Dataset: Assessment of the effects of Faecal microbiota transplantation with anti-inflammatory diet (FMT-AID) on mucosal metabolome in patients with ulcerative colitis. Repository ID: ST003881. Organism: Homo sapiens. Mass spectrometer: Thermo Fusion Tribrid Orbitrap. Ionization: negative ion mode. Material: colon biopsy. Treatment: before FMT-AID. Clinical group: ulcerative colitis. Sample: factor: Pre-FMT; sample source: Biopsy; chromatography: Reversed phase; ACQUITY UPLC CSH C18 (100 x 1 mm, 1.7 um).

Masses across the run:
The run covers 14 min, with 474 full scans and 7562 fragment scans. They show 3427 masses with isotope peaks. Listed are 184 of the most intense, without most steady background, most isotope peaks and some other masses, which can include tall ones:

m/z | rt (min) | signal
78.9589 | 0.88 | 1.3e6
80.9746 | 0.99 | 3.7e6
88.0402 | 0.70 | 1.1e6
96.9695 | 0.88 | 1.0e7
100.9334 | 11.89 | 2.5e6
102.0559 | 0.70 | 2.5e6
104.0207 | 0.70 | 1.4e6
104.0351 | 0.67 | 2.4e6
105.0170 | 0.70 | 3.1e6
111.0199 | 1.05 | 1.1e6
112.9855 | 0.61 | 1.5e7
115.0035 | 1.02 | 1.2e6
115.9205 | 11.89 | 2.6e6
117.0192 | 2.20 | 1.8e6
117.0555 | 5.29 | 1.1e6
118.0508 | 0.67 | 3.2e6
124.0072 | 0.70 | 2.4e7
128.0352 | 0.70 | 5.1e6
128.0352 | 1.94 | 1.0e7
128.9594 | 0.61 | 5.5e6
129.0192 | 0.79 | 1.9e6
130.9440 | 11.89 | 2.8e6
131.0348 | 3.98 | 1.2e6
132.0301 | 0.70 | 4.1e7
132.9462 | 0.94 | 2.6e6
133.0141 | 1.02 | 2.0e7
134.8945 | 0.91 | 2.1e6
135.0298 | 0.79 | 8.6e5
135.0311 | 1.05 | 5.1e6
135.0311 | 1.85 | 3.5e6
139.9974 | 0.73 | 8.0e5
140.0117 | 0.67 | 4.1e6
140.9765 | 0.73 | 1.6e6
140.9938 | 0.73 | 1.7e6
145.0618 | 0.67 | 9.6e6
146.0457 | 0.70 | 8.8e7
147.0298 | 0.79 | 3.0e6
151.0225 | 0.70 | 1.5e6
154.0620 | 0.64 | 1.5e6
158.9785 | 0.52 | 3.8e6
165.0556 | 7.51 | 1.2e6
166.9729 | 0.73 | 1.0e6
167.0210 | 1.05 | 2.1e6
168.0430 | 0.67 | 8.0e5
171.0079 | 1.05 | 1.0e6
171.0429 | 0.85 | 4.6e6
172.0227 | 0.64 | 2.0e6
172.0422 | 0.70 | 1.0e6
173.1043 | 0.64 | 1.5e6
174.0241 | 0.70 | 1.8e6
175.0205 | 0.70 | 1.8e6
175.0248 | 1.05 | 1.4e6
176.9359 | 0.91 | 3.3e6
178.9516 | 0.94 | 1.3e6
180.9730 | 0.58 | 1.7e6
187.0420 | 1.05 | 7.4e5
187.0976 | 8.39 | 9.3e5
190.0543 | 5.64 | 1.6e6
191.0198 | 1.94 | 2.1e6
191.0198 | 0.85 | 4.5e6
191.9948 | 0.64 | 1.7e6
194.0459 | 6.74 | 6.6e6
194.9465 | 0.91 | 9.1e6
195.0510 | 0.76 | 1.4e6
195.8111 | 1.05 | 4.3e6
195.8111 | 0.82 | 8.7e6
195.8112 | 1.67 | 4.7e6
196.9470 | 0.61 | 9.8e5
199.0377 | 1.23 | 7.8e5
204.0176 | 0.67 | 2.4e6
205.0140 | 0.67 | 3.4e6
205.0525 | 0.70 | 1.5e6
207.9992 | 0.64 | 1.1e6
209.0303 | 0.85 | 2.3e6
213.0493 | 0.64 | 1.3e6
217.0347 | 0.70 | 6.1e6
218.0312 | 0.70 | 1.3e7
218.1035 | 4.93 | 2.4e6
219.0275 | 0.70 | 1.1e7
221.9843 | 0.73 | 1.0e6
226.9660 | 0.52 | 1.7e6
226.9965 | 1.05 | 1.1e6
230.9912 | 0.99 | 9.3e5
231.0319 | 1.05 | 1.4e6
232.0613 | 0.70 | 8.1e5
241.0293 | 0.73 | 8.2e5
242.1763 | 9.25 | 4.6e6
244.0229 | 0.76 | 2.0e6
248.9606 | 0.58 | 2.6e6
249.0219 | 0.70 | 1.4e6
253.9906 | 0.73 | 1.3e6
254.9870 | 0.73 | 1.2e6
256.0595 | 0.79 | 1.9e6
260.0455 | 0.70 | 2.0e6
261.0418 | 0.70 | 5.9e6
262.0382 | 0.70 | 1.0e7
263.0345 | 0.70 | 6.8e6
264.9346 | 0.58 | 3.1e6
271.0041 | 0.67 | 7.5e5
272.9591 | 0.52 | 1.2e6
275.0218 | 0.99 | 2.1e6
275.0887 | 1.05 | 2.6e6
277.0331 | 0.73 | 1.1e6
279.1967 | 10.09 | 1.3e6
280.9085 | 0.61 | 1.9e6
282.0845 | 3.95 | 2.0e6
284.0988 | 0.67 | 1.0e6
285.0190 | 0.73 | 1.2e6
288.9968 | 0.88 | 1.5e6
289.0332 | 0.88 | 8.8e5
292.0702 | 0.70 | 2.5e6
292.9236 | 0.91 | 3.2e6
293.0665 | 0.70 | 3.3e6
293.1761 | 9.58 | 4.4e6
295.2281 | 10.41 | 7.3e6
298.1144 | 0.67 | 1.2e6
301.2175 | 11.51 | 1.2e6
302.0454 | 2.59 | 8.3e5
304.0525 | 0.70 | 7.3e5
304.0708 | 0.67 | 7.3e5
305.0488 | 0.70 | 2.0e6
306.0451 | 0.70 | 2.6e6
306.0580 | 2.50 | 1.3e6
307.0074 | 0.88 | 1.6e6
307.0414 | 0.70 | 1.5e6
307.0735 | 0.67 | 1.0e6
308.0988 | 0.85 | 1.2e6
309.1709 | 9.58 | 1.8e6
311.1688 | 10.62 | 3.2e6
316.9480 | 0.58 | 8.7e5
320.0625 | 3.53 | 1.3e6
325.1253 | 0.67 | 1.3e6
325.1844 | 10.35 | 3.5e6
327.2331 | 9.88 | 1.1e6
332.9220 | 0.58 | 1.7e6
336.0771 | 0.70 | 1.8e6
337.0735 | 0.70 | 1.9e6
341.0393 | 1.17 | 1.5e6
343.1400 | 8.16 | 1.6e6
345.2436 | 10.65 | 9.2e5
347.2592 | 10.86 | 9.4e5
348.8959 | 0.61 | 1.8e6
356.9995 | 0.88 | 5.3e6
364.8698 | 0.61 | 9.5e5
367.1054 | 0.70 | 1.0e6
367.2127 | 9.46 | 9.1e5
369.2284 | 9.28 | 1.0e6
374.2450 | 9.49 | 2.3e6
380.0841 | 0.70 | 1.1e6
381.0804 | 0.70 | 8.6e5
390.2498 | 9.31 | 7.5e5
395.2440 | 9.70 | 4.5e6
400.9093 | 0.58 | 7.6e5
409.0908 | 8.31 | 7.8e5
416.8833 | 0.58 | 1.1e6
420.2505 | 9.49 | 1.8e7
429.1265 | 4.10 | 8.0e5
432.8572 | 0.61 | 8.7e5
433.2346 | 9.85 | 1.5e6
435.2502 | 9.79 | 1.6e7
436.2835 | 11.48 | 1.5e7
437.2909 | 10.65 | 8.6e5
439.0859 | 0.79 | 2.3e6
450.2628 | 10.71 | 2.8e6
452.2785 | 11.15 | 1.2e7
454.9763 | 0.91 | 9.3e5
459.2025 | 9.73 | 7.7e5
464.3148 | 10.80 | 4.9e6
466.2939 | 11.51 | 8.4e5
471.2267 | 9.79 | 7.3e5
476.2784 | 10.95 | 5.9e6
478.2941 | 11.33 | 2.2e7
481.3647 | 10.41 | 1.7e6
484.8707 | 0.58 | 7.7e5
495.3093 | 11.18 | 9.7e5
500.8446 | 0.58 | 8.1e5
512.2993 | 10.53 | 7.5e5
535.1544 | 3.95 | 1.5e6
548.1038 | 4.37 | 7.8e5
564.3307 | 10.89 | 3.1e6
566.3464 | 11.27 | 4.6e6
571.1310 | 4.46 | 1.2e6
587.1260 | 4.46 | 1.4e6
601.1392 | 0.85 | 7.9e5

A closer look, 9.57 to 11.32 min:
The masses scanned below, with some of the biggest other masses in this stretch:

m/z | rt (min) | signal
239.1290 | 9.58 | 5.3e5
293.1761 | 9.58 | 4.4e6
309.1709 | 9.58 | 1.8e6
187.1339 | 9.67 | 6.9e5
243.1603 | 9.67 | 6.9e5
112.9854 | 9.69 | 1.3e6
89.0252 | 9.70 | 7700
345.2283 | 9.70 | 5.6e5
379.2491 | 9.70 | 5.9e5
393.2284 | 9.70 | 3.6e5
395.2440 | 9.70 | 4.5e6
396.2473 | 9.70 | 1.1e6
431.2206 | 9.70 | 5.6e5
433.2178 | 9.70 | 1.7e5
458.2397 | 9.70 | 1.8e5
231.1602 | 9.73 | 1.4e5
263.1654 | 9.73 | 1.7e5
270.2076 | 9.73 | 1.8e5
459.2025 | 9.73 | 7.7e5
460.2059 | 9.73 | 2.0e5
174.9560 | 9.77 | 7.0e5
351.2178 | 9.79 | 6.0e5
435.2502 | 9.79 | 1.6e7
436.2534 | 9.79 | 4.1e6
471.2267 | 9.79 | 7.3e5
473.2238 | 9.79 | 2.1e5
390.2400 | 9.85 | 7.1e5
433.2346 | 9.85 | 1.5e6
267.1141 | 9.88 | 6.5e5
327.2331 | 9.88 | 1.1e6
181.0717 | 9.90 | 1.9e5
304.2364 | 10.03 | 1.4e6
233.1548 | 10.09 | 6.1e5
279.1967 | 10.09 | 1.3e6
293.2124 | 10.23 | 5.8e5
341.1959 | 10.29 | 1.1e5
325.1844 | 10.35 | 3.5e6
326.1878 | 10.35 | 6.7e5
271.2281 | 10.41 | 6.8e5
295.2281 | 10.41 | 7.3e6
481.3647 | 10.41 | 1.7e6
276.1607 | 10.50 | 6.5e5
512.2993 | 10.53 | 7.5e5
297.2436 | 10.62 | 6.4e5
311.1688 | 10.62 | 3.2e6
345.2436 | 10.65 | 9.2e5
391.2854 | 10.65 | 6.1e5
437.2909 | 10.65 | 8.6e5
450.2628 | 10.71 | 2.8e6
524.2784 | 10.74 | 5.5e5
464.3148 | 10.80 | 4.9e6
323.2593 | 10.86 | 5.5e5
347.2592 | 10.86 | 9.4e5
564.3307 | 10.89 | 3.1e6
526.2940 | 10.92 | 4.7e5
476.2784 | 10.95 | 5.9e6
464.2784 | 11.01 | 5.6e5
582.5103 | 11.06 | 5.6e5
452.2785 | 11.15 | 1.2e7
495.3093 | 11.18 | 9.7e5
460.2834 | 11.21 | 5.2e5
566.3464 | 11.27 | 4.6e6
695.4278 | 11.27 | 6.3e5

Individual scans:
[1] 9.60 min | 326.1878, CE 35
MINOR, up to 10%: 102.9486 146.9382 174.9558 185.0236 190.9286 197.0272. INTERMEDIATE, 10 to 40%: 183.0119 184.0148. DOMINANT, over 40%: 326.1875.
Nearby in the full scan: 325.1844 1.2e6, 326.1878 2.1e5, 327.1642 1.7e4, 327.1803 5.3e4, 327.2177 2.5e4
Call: Tentatively 4-dodecan-6-ylbenzenesulfonic acid, CCCCCCC(CCCCC)c1ccc(S(=O)(=O)O)cc1 or a related isomer (C18H30O3S, [M-H]-). The selected precursor is its M+1 isotope peak.

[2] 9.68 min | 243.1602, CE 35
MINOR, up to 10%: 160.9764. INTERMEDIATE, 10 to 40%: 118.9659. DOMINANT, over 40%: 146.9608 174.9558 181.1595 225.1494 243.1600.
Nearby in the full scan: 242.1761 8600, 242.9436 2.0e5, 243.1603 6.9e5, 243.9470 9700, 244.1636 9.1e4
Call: [M-H]- of C13H24O4; probably Brassylic acid, O=C(O)CCCCCCCCCCCC(=O)O or a near isomer.

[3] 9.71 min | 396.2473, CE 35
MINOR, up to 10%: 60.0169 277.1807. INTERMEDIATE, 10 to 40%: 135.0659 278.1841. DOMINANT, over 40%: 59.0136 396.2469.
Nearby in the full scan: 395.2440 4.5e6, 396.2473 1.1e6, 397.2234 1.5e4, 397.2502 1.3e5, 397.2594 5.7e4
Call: Tentatively CC(C)(C)c1cc(CCC(=O)OCC(CO)(CO)CO)cc(C(C)(C)C)c1O (C22H36O6, [M-H]-). The selected precursor is its M+1 isotope peak.

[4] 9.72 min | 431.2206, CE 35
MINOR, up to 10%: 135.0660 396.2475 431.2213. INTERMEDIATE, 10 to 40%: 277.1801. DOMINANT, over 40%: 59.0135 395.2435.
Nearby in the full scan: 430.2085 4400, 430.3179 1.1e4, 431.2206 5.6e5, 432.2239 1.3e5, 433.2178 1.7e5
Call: Tentatively CC(C)(C)c1cc(CCC(=O)OCC(CO)(CO)CO)cc(C(C)(C)C)c1O (C22H36O6, [M+Cl]-).
Candidates for C22H36O6 [M+Cl]-, with the chance of each:
  CC(C)(C)c1cc(CCC(=O)OCC(CO)(CO)CO)cc(C(C)(C)C)c1O 0.60
  CCCCc1cc(CCC(=O)OCC(CO)(CO)CO)cc(CCCC)c1O 0.06
  none of these 0.34
Assigned peaks:
  m/z 59.0135 C2H3O2-
  m/z 135.0660 C5H11O4-
  m/z 277.1801 C17H25O3- loss of C5H11ClO3
  m/z 395.2435 C22H35O6- loss of HCl
  m/z 431.2213 C22H36ClO6- (precursor)

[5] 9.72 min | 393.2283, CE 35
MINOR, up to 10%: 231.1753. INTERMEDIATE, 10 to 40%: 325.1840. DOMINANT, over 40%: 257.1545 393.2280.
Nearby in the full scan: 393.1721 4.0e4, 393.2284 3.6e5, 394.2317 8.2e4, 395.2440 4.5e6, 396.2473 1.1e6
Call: Ion C22H33O6-, likely [M-H]- of C22H34O6; structure open.
Candidates for C22H34O6 [M-H]-, with the chance of each:
  CC(C)(C)c1cc(C=CC(=O)OCC(CO)(CO)CO)cc(C(C)(C)C)c1O (in silico) 0.20
  none of these 0.80
Assigned peaks:
  m/z 231.1753 C16H23O- loss of C6H10O5
  m/z 257.1545 C17H21O2- loss of C5H12O4
  m/z 393.2280 C22H33O6- (precursor)

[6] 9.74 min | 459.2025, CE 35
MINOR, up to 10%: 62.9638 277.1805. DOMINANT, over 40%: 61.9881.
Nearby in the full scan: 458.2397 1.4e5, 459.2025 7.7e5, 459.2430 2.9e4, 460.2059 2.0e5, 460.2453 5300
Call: Tentative composition C25H31O8-. A better scan would help confirm this. Some main peaks are unassigned, so the spectrum may be mixed.

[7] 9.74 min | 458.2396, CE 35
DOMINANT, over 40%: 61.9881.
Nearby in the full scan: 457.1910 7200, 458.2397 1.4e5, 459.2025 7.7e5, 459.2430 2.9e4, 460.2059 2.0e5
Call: Comes out with scan 4, and together they fit one molecule, C22H36O6, as [M+Cl]- there and [M+NO3]- here. That would make the ion C22H36NO9-.

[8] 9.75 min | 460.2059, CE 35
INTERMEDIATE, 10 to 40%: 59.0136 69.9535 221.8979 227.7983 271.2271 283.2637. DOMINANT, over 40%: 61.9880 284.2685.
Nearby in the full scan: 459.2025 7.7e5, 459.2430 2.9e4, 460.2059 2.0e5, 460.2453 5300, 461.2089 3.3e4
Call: Tentative composition C25H31O8-. The selected precursor is its M+1 isotope peak.

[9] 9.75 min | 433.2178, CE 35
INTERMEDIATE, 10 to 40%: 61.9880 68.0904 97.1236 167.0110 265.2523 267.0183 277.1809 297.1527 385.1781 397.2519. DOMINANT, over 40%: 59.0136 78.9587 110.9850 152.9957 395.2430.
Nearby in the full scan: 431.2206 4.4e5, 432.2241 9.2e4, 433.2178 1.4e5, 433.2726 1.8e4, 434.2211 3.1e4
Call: Tentative composition C22H36ClO6-. The selected precursor is its M+2 isotope peak.

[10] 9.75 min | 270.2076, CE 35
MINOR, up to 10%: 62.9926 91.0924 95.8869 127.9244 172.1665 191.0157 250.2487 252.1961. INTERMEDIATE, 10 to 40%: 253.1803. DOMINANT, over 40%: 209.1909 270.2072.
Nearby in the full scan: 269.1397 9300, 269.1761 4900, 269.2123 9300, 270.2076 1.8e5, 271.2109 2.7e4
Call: Tentative composition C15H28NO3-. A better scan would help confirm this.
Assigned peaks:
  m/z 209.1909 C14H25O- loss of CH3NO2
  m/z 252.1961 C15H26NO2- loss of H2O
  m/z 253.1803 C15H25O3- loss of NH3
  m/z 270.2072 C15H28NO3- (precursor)

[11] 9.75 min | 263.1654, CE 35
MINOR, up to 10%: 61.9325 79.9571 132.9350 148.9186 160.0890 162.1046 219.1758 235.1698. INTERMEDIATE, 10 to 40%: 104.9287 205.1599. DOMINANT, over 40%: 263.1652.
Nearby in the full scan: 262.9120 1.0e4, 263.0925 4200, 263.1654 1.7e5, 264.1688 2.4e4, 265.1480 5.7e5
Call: Ion C16H23O3-, likely [M-H]- of C16H24O3; structure open.
Candidates for C16H24O3 [M-H]-, with the chance of each:
  2-(3,5-ditert-butyl-4-hydroxyphenyl)acetic acid, CC(C)(C)c1cc(CC(=O)O)cc(C(C)(C)C)c1O 0.19
  (3,5-ditert-butylphenyl)methyl hydrogen carbonate, CC(C)(C)c1cc(COC(=O)O)cc(C(C)(C)C)c1 0.03
  none of these 0.78
Assigned peaks:
  m/z 160.0890 C11H12O-•
  m/z 162.1046 C11H14O-•
  m/z 205.1599 C14H21O- loss of C2H2O2
  m/z 219.1758 C15H23O- loss of CO2
  m/z 235.1698 C15H23O2- loss of CO
  m/z 263.1652 C16H23O3- (precursor)

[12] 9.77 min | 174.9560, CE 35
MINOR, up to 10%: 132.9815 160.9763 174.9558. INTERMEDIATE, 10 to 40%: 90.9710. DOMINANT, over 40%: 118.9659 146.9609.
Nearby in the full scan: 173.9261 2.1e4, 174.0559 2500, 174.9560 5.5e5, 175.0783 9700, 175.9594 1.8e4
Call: Probably not a sample metabolite as such: calcium adduct ion, CaC3H3O6-.

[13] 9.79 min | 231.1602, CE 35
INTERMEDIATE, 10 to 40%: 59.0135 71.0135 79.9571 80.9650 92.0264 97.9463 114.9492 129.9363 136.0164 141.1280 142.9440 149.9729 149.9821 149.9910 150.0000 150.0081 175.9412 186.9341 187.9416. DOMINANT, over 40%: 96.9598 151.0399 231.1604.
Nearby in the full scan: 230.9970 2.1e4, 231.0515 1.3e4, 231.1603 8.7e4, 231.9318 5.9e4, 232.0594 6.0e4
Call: Tentative composition C12H23O4-. A better scan would help confirm this. Some main peaks are unassigned, so the spectrum may be mixed.

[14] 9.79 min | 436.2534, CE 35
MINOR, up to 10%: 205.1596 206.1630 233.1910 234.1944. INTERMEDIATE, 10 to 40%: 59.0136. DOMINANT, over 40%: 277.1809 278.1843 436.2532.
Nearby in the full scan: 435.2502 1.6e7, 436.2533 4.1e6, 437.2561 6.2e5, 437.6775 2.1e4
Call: Ion C23H35N2O6-, likely [M-H]- of C23H36N2O6; structure open. The selected precursor is its M+1 isotope peak.

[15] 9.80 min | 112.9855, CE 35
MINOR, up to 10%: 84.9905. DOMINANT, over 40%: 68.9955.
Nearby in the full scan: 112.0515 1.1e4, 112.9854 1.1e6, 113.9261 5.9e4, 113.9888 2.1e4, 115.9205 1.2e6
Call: Likely Trifluoroacetic acid, O=C(O)C(F)(F)F (C2HF3O2, [M-H]-).
Candidates for C2HF3O2 [M-H]-, with the chance of each:
  Trifluoroacetic acid, O=C(O)C(F)(F)F 0.81
  none of these 0.19
Assigned peaks:
  m/z 68.9955 CF3- loss of CO2
  m/z 84.9905 CF3O- loss of CO

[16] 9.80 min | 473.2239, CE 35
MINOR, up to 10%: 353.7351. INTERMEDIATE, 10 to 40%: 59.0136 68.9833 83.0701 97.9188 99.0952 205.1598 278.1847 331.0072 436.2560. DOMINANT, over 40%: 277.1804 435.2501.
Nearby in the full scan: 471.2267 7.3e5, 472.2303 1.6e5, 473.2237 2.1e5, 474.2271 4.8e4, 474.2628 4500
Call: Ion C23H36ClN2O6-, likely [M+Cl]- of C23H36N2O6; structure open. The selected precursor is its M+2 isotope peak.

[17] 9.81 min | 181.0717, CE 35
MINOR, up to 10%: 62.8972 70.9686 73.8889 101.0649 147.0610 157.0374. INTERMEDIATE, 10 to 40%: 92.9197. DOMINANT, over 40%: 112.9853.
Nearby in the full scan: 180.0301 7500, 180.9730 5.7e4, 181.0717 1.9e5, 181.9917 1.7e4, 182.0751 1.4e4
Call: Tentative composition C6H13O6-. Some main peaks are unassigned, so the spectrum may be mixed.

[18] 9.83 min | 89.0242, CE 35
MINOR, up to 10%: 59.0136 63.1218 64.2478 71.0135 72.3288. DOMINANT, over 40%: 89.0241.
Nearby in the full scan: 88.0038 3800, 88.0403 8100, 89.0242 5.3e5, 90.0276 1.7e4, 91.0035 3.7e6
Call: Tentatively Glyceraldehyde, O=CC(O)CO or a related isomer (C3H6O3, [M-H]-).

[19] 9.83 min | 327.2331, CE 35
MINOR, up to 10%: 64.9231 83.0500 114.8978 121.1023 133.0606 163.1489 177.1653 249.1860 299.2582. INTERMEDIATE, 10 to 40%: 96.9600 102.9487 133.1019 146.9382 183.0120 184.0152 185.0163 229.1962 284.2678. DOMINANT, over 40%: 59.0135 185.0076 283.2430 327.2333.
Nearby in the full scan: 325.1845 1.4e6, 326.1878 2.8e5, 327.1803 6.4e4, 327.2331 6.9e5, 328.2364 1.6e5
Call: Ion C22H31O2-, likely [M-H]- of C22H32O2; structure open. Class: Fatty Acyls.
Assigned peaks:
  m/z 59.0135 C2H3O2-
  m/z 83.0500 C5H7O-
  m/z 121.1023 C9H13-
  m/z 133.1019 C10H13- loss of C12H18O2
  m/z 163.1489 C12H19- loss of C10H12O2
  m/z 177.1653 C13H21- loss of C9H10O2
  m/z 229.1962 C17H25- loss of C5H6O2
  m/z 249.1860 C16H25O2- loss of C6H6
  m/z 283.2430 C21H31- loss of CO2
  m/z 327.2333 C22H31O2- (precursor)

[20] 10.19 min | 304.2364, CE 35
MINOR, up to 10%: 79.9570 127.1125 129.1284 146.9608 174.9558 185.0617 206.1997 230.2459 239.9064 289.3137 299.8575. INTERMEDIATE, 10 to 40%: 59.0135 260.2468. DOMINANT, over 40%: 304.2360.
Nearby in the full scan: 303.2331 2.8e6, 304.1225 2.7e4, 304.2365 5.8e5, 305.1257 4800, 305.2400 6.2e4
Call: Ion formula C20H31O2-; adduct and structure open. The selected precursor is its M+1 isotope peak.

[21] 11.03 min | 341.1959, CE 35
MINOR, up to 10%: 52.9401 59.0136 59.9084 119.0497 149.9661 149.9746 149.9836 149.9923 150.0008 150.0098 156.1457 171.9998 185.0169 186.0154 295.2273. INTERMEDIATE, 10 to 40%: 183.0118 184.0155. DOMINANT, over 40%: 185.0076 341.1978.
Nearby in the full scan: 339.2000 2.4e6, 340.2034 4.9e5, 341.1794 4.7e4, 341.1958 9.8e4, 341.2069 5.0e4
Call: No formula scored well. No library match. The spectrum may be mixed.

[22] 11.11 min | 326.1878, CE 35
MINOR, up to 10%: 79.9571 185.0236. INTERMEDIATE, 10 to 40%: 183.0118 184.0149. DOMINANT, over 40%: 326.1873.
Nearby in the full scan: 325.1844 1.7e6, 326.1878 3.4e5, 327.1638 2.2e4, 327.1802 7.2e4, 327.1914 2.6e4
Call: Tentatively 4-dodecan-6-ylbenzenesulfonic acid, CCCCCCC(CCCCC)c1ccc(S(=O)(=O)O)cc1 or a related isomer (C18H30O3S, [M-H]-). Class: Benzene and substituted derivatives. The selected precursor is its M+1 isotope peak.

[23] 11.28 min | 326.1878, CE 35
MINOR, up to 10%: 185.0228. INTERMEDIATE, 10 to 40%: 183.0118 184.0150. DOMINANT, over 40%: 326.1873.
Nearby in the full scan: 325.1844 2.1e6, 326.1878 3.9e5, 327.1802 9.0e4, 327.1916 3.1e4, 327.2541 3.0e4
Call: Tentatively 4-dodecan-6-ylbenzenesulfonic acid, CCCCCCC(CCCCC)c1ccc(S(=O)(=O)O)cc1 or a related isomer (C18H30O3S, [M-H]-). The selected precursor is its M+1 isotope peak.

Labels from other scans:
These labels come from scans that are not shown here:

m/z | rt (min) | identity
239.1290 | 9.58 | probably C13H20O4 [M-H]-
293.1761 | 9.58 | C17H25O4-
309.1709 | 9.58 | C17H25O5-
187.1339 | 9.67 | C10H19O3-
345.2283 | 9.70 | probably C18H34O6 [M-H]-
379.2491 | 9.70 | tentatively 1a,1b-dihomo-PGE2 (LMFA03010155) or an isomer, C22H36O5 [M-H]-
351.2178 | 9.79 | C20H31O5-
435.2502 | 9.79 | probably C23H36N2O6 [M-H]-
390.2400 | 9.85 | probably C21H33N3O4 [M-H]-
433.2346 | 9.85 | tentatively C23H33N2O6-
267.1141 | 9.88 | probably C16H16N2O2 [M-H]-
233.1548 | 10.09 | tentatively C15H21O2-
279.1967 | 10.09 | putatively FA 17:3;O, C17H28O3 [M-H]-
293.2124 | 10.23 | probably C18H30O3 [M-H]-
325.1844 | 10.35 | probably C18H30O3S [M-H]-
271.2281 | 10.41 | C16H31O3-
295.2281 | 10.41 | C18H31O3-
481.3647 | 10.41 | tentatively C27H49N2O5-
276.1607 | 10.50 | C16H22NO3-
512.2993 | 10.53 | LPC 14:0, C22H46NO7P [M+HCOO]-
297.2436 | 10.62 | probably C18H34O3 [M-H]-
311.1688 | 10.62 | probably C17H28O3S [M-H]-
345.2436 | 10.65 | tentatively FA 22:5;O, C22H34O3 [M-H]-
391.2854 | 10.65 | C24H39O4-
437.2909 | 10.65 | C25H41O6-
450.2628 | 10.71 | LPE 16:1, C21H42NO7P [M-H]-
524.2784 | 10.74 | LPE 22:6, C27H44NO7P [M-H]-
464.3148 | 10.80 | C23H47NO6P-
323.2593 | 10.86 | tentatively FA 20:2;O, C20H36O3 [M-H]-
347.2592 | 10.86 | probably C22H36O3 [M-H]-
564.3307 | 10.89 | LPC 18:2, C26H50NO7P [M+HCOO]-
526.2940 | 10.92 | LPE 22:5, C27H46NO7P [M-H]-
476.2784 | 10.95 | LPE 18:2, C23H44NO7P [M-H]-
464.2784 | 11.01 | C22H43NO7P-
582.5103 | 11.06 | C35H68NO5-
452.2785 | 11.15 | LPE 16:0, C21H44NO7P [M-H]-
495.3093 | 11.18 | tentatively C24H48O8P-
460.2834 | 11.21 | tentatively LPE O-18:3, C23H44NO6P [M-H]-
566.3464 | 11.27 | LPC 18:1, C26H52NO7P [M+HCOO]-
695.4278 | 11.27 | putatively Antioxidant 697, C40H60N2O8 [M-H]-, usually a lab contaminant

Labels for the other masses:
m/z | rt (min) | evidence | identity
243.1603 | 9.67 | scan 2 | likely Brassylic acid or an isomer, C13H24O4 [M-H]-, usually a lab contaminant
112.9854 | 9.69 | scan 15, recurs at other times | likely Trifluoroacetic acid, C2HF3O2 [M-H]-, usually a lab contaminant (perhaps background, or a peak's tail)
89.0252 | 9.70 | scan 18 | tentatively Glyceraldehyde or an isomer, C3H6O3 [M-H]-
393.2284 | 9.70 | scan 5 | probably C22H34O6 [M-H]-
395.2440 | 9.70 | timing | probably [M-H]- of the molecule that gives 431.2206 (C22H36O6), usually a lab contaminant
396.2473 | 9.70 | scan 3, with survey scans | probably an isotope peak of 395.2440
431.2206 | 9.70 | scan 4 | tentatively CC(C)(C)c1cc(CCC(=O)OCC(CO)(CO)CO)cc(C(C)(C)C)c1O, C22H36O6 [M+Cl]-, usually a lab contaminant
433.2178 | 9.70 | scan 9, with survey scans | probably an isotope peak of 431.2206
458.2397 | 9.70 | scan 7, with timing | probably [M+NO3]- of the molecule that gives 431.2206 (C22H36O6), usually a lab contaminant
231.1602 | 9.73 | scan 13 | tentatively C12H23O4- (the spectrum may be mixed)
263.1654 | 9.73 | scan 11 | probably C16H24O3 [M-H]-
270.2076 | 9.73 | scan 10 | tentatively C15H28NO3-
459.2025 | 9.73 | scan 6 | tentatively C25H31O8- (the spectrum may be mixed)
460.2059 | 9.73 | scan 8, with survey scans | probably an isotope peak of 459.2025
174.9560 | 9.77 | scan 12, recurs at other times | probably a calcium adduct ion (perhaps background, or a peak's tail)
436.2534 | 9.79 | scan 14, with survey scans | probably an isotope peak of 435.2502
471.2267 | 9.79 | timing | probably [M+Cl]- of the molecule that gives 435.2502 (C23H36N2O6)
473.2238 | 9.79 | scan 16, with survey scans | probably an isotope peak of 471.2267
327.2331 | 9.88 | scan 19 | probably C22H32O2 [M-H]-
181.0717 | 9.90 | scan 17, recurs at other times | tentatively C6H13O6- (the spectrum may be mixed) (perhaps background, or a peak's tail)
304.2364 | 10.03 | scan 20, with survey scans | probably an isotope peak of 303.2331
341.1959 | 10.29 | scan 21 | not assigned
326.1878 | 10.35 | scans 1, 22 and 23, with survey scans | probably an isotope peak of 325.1844

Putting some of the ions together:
- At 9.70 min, 3 masses probably come from one molecule, tentatively CC(C)(C)c1cc(CCC(=O)OCC(CO)(CO)CO)cc(C(C)(C)C)c1O (C22H36O6), usually a lab contaminant: 431.2206 [M+Cl]-, 395.2440 [M-H]- and 458.2397 [M+NO3]-.
- At 9.79 min, 2 masses probably come from one molecule, C23H36N2O6: 435.2502 [M-H]- and 471.2267 [M+Cl]-.